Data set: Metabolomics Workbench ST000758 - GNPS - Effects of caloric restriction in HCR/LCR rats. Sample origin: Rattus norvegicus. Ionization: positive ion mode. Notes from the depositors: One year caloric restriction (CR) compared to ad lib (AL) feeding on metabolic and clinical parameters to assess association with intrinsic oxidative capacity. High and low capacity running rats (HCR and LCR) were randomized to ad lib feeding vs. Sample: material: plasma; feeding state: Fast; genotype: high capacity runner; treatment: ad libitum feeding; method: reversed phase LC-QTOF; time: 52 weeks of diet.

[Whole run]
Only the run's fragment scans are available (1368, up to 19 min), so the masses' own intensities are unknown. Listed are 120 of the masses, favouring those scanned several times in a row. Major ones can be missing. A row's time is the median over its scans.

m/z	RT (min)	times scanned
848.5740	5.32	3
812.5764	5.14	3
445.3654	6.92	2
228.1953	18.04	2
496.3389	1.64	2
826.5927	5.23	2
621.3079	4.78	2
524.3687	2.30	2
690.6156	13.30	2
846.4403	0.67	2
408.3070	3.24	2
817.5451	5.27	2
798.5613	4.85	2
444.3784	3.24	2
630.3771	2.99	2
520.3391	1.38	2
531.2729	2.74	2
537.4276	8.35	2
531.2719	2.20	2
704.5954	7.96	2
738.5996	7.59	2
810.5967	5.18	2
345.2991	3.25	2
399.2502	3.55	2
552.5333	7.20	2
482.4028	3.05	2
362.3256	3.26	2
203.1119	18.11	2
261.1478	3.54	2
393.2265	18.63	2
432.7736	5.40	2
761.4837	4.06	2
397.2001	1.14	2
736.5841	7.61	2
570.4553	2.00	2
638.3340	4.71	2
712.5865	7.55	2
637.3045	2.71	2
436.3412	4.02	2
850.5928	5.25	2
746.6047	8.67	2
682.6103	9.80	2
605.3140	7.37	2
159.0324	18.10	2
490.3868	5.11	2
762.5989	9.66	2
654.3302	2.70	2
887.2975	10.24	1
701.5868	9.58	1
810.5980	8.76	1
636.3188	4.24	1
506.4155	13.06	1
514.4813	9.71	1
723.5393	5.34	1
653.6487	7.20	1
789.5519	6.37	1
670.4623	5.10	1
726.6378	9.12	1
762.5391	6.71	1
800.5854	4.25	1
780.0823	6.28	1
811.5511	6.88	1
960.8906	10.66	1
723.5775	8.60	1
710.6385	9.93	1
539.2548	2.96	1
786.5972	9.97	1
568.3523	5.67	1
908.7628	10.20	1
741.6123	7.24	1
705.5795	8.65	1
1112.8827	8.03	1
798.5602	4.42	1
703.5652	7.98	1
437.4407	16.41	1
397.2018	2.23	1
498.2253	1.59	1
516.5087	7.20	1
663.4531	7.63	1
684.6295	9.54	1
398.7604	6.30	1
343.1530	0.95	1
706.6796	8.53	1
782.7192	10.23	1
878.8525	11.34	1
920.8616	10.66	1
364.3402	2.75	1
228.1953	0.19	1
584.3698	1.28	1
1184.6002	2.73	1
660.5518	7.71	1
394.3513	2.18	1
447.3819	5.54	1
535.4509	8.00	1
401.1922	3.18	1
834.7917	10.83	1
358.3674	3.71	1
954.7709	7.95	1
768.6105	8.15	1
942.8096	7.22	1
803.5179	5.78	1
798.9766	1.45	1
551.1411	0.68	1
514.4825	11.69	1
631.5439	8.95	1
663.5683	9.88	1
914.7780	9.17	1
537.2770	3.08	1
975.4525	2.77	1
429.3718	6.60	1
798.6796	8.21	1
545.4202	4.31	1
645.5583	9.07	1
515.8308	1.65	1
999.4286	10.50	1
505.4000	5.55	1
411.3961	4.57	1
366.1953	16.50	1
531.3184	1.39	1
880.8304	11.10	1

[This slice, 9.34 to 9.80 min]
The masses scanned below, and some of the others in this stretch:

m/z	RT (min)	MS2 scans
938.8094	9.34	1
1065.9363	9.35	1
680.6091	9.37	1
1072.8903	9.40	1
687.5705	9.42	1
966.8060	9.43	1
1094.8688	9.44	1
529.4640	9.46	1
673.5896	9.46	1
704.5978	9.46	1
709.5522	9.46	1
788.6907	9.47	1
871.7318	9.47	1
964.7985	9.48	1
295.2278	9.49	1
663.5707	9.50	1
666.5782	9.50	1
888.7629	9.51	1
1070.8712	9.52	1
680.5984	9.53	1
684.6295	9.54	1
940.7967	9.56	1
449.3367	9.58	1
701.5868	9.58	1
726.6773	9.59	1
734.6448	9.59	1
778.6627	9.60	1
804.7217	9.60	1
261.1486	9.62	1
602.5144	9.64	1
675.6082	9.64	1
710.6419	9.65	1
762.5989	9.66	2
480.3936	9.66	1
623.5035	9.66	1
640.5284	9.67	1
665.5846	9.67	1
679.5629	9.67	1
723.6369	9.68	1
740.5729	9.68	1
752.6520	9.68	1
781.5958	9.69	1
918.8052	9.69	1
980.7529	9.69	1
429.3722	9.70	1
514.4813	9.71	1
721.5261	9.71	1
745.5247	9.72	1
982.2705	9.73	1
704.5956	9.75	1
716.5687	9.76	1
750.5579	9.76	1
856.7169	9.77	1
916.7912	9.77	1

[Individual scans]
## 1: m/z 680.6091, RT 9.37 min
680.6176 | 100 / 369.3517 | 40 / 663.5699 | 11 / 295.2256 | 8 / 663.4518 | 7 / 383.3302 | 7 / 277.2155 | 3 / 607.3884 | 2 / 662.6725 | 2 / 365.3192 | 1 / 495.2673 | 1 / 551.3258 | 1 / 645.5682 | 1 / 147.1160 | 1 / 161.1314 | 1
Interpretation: Tentative formulas, best first: C42H83NO3P+, score 0.14. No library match.

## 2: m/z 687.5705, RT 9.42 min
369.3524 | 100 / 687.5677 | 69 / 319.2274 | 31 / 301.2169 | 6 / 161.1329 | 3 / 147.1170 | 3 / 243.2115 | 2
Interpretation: Ion formula C47H75O3+; adduct and structure open. This ion alone may not settle the call.
Annotated peaks:
  301.2169 C20H29O2+
  319.2274 C20H31O3+
  369.3524 C27H45+
  687.5677 C47H75O3+ (precursor)

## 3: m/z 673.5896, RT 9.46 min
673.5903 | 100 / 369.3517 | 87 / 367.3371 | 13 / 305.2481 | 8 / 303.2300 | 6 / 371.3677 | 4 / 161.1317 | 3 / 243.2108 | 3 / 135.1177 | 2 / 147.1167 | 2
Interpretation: Likely the lipid CE 20:4 (C47H76O2, [M+H]+). This scan alone may not settle the call.
Annotated peaks:
  305.2481 C20H33O2+
  367.3371 C27H43+
  369.3517 C27H45+
  371.3677 C27H47+
  673.5903 C47H77O2+ (precursor)

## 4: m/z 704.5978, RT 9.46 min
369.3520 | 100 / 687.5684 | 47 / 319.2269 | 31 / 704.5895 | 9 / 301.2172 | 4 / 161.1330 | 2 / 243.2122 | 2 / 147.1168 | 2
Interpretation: Likely the lipid CE 20:5;O (C47H74O3, [M+NH4]+).
Annotated peaks:
  319.2269 C20H31O3+
  369.3520 C27H45+
  687.5684 C47H75O3+

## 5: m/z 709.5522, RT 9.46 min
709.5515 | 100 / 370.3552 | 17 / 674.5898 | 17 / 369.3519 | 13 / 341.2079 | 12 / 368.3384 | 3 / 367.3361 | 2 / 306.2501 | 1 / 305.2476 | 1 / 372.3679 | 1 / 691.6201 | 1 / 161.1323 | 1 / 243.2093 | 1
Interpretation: Appears at about the same time as scan 4, and together they fit one molecule, C47H74O3, as [M+NH4]+ there and [M+Na]+ here. Likely the lipid CE 20:5;O (C47H74O3, [M+Na]+). This ion alone may not settle the call.
Annotated peaks:
  341.2079 C20H30NaO3+
  709.5515 C47H74NaO3+ (precursor)

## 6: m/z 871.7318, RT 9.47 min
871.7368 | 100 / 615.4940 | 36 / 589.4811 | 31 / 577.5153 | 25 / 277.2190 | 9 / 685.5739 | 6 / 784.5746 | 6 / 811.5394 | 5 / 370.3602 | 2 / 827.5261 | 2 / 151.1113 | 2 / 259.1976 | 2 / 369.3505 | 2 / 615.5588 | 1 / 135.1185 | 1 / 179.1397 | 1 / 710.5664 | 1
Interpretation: Best ion formula, uncertain: C53H100NaO7+.
Annotated peaks:
  151.1113 C10H15O+
  277.2190 C18H29O2+
  577.5153 C35H70NaO4+
  615.4940 C37H68NaO5+
  685.5739 C42H78NaO5+
  871.7368 C53H100NaO7+ (precursor)

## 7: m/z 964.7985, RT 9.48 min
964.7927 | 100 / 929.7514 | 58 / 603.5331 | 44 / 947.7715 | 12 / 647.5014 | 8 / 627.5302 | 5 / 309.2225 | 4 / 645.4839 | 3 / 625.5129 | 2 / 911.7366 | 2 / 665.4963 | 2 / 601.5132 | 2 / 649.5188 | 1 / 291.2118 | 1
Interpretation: Best ion formula, uncertain: C61H106NO7+.
Annotated peaks:
  309.2225 C22H29O+
  603.5331 C39H71O4+
  647.5014 C43H67O4+
  947.7715 C61H103O7+
  964.7927 C61H106NO7+ (precursor)

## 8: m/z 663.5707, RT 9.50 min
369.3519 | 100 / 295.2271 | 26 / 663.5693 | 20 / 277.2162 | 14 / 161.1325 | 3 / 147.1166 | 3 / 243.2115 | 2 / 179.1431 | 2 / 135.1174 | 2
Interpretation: Ion C45H75O3+, likely [M+H]+ of C45H74O3; structure open. Likely class: Steroids and steroid derivatives.
Annotated peaks:
  277.2162 C18H29O2+
  295.2271 C18H31O3+
  369.3519 C27H45+
  663.5693 C45H75O3+ (precursor)
Chance of each structure for C45H74O3 [M+H]+:
  CCCCCc1oc(CCCCCCC(=O)OC2CCC3(C)C(=CCC4C3CCC3(C)C(C(C)CCCC(C)C)CCC43)C2)c(C)c1C: 0.14
  none of these: 0.86

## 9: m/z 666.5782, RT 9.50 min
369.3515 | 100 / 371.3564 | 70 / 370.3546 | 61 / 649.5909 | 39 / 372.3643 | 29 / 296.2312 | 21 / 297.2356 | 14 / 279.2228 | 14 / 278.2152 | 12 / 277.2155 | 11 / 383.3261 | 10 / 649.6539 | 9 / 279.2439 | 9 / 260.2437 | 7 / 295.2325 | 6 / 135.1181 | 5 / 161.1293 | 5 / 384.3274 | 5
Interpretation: Best ion formula, uncertain: C44H76NO3+. Likely class: Steroids and steroid derivatives.
Annotated peaks:
  135.1181 C10H15+
  277.2155 C18H29O2+
  369.3515 C27H45+
  371.3564 C26H45N+•
  372.3643 C26H46N+

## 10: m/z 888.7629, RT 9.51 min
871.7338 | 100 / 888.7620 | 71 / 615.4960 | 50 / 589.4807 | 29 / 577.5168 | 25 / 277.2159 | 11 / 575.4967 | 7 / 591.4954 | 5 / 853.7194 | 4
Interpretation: Ion formula C55H102NO7+; adduct and structure open. Likely class: Glycerolipids.
Annotated peaks:
  277.2159 C18H29O2+
  577.5168 C37H69O4+
  589.4807 C37H65O5+
  591.4954 C37H67O5+
  615.4960 C39H67O5+
  888.7620 C55H102NO7+ (precursor)

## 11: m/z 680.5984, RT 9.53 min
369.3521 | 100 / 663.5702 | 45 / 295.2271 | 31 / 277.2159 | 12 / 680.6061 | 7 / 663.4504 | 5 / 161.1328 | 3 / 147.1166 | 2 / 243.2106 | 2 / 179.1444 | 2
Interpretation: Elutes with scan 8, and the two masses fit one molecule, C45H74O3, as [M+H]+ there and [M+NH4]+ here. So this ion is probably C45H78NO3+.
Annotated peaks:
  277.2159 C18H29O2+
  295.2271 C18H31O3+
  369.3521 C27H45+
  663.5702 C45H75O3+
  680.6061 C45H78NO3+ (precursor)
Chance of each structure for C45H74O3 [M+NH4]+:
  CCCCCc1oc(CCCCCCC(=O)OC2CCC3(C)C(=CCC4C3CCC3(C)C(C(C)CCCC(C)C)CCC43)C2)c(C)c1C: 0.14
  CCCc1oc(CCCCCCCCC(=O)OC2CCC3(C)C(=CCC4C3CCC3(C)C(C(C)CCCC(C)C)CCC43)C2)c(C)c1C: 0.10
  none of these: 0.76

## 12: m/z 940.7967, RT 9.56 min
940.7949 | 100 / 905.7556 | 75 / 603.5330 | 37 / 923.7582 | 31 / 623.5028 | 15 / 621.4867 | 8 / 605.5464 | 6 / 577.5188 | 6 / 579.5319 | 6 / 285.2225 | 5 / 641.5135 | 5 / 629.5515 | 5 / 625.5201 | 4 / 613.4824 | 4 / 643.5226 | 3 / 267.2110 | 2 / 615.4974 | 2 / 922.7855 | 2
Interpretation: Best ion formula, uncertain: C59H106NO7+.
Annotated peaks:
  285.2225 C20H29O+
  577.5188 C37H69O4+
  579.5319 C37H71O4+
  603.5330 C39H71O4+
  613.4824 C39H65O5+
  623.5028 C41H67O4+
  625.5201 C41H69O4+
  629.5515 C41H73O4+
  641.5135 C41H69O5+
  905.7556 C59H101O6+
  940.7949 C59H106NO7+ (precursor)

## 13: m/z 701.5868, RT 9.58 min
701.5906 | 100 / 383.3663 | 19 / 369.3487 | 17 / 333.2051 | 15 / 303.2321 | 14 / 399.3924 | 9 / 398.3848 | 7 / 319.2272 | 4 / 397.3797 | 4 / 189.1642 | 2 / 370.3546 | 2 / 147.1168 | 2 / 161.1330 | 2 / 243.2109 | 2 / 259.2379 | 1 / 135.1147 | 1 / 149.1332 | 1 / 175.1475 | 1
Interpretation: Best ion formula, uncertain: C48H77O3+. This ion alone may not settle the call.

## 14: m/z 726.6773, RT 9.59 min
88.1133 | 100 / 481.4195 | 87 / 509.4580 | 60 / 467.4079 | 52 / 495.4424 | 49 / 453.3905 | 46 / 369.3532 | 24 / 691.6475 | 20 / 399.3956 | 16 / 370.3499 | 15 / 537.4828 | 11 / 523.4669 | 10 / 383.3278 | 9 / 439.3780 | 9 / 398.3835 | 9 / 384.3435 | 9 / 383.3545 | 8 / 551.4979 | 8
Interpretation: Neutral losses: H2O + NH3 to 691.6475. Fragments with one fitting formula: 88.1133 C5H14N+. Formula: undetermined. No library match.

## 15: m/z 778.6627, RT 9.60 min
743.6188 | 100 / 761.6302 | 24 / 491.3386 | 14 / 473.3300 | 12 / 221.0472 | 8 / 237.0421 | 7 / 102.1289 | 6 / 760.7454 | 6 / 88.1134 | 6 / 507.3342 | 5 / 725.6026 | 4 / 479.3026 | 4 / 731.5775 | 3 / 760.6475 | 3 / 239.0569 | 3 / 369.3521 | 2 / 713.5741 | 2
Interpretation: Fragments with one fitting formula: 102.1289 C6H16N+, 88.1134 C5H14N+. Formula: undetermined. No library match.

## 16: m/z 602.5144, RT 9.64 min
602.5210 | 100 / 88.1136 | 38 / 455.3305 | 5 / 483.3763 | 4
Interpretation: Best ion formula, uncertain: C38H68NO4+. This scan alone may not settle the call.

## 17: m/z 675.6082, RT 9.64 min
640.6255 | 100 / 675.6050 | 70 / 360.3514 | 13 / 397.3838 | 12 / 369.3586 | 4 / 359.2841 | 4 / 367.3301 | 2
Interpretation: Best ion formula, uncertain: C47H79O2+.

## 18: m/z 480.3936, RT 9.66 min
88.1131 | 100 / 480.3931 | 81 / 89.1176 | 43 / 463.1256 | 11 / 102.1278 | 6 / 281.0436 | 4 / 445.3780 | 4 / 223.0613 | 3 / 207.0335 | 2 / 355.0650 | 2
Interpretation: Fragments with one fitting formula: 102.1278 C6H16N+, 88.1131 C5H14N+. Formula: undetermined. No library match.

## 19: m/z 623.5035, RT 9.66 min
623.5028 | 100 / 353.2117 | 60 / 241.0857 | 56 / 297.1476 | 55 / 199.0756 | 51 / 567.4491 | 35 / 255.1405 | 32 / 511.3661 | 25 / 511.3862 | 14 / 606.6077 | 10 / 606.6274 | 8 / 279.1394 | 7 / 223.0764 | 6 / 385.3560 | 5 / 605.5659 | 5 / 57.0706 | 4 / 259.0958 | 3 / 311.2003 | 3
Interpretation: Ion formula C41H67O4+; adduct and structure open.
Annotated peaks:
  57.0706 C4H9+
  199.0756 C13H11O2+
  223.0764 C15H11O2+
  241.0857 C15H13O3+
  255.1405 C17H19O2+
  259.0958 C15H15O4+
  279.1394 C19H19O2+
  297.1476 C19H21O3+
  311.2003 C21H27O2+
  353.2117 C23H29O3+
  623.5028 C41H67O4+ (precursor)

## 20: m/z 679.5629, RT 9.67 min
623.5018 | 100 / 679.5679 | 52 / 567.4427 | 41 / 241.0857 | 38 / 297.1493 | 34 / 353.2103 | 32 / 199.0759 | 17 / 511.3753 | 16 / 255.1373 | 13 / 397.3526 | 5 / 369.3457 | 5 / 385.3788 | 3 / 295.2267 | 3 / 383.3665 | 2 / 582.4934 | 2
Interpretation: Best ion formula, uncertain: C43H76NaO4+. This ion alone may not settle the call.
Annotated peaks:
  199.0759 C13H11O2+
  511.3753 C31H52NaO4+
  567.4427 C35H60NaO4+
  623.5018 C39H68NaO4+
  679.5679 C43H76NaO4+ (precursor)

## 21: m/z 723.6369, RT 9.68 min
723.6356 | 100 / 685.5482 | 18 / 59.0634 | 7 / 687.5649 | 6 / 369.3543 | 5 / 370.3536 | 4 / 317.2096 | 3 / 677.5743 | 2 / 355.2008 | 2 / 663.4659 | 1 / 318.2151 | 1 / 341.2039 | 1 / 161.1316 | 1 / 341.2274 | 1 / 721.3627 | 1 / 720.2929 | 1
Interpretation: Ion formula C47H83N2O3+; adduct and structure open. This ion alone may not settle the call.

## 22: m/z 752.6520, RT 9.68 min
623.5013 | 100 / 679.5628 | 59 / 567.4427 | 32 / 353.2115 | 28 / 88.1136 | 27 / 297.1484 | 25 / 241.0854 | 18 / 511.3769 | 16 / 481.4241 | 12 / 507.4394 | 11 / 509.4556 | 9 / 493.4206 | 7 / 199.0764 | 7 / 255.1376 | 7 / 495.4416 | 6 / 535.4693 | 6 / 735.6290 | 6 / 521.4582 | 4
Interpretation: Tentative formulas, best first: C49H86NO4+, score 0.73. Assuming C49H86NO4+: fragments: 735.6290 C49H83O4+, 679.5628 C45H75O4+, 623.5013 C41H67O4+, 567.4427 C37H59O4+, 521.4582 C33H61O4+, 511.3769 C33H51O4+, 509.4556 C32H61O4+, 507.4394 C32H59O4+, 495.4416 C31H59O4+, 481.4241 C30H57O4+, 353.2115 C23H29O3+, 297.1484 C19H21O3+, 255.1376 C17H19O2+, 241.0854 C15H13O3+, 199.0764 C13H11O2+. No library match.

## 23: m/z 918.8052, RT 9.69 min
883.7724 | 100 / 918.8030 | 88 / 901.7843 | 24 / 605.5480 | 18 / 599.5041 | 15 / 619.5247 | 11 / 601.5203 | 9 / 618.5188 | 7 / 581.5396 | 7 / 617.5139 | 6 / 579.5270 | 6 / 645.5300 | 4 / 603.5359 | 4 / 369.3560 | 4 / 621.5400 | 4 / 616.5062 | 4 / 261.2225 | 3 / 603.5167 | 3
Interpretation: Neutral losses: NH3 to 901.7843, H2O + NH3 to 883.7724. Formula: undetermined. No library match.

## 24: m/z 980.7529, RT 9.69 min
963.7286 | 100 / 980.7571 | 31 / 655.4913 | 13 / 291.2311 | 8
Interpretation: Best ion formula, uncertain: C58H103NNaO9+. This ion alone may not settle the call.
Annotated peaks:
  963.7286 C58H100NaO9+
  980.7571 C58H103NNaO9+ (precursor)

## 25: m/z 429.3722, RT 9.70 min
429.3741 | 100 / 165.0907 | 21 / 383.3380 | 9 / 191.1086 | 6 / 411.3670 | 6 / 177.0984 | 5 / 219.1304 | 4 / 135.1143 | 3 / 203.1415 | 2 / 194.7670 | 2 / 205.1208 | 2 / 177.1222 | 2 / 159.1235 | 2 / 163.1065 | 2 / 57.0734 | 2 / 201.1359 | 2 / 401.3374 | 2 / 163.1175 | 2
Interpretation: Ion formula C29H49O2+; adduct and structure open.

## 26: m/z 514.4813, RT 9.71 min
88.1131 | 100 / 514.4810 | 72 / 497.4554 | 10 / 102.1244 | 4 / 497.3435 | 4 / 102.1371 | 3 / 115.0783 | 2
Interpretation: Fragments with one fitting formula: 88.1131 C5H14N+. Tentative formulas, best first: C31H64NO4+, score 0.86. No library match.

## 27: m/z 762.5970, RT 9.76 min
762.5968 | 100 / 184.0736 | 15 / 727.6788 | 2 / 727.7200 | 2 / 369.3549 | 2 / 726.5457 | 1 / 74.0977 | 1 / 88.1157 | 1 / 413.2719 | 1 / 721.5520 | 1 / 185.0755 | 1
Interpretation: phosphatidylcholine; PC 34:0; C42H84NO8P; [M+H]+.
Annotated peaks:
  74.0977 C4H12N+
  184.0736 C5H15NO4P+
  369.3549 C27H45+
  762.5968 C42H85NO8P+ (precursor)

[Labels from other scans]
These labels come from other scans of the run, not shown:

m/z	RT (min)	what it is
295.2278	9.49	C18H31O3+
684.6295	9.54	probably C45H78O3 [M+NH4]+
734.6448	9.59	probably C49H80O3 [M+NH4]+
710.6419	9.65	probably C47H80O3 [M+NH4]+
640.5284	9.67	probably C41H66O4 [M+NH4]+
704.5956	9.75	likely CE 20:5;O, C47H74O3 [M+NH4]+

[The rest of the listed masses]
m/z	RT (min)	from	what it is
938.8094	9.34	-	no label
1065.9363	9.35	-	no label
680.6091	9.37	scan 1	no label
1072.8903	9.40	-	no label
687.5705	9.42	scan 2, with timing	probably [M+H]+ of the molecule that gives 704.5978 (likely CE 20:5;O)
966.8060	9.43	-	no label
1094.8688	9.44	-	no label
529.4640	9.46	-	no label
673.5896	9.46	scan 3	likely CE 20:4, C47H76O2 [M+H]+
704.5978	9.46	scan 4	likely CE 20:5;O, C47H74O3 [M+NH4]+
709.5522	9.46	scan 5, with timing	probably [M+Na]+ of the molecule that gives 704.5978 (likely CE 20:5;O)
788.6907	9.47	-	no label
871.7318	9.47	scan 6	tentatively C53H100NaO7+
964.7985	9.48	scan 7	tentatively C61H106NO7+
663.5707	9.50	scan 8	probably C45H74O3 [M+H]+
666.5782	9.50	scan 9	tentatively C44H76NO3+
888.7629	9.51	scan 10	C55H102NO7+
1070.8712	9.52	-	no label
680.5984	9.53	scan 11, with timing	probably [M+NH4]+ of the molecule that gives 663.5707 (C45H74O3)
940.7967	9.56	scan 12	tentatively C59H106NO7+
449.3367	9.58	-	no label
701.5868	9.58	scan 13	tentatively C48H77O3+
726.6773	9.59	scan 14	no label
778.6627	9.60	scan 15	no label
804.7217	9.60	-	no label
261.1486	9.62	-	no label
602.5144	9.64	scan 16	tentatively C38H68NO4+
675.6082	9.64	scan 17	tentatively C47H79O2+
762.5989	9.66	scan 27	PC 34:0, C42H84NO8P [M+H]+
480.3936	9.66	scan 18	no label
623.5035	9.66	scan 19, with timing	probably [M+H]+ of the molecule that gives 640.5284 (C41H66O4)
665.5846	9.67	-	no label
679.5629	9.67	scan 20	tentatively C43H76NaO4+
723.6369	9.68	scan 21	probably C47H83N2O3+
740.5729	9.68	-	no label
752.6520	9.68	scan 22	no label
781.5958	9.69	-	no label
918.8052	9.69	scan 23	no label
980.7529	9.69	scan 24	tentatively C58H103NNaO9+
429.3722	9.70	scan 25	probably C29H49O2+
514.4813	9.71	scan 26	no label
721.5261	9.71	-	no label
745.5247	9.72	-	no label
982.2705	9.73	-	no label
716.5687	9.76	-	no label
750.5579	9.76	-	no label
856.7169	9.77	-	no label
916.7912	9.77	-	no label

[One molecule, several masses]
- At 9.46 min, 3 masses probably come from one molecule, likely CE 20:5;O (C47H74O3): 704.5978 [M+NH4]+, 687.5705 [M+H]+ and 709.5522 [M+Na]+.
- At 9.50 min, 2 masses probably come from one molecule, C45H74O3: 663.5707 [M+H]+ and 680.5984 [M+NH4]+.
- At 9.67 min, 2 masses probably come from one molecule, C41H66O4: 640.5284 [M+NH4]+ and 623.5035 [M+H]+.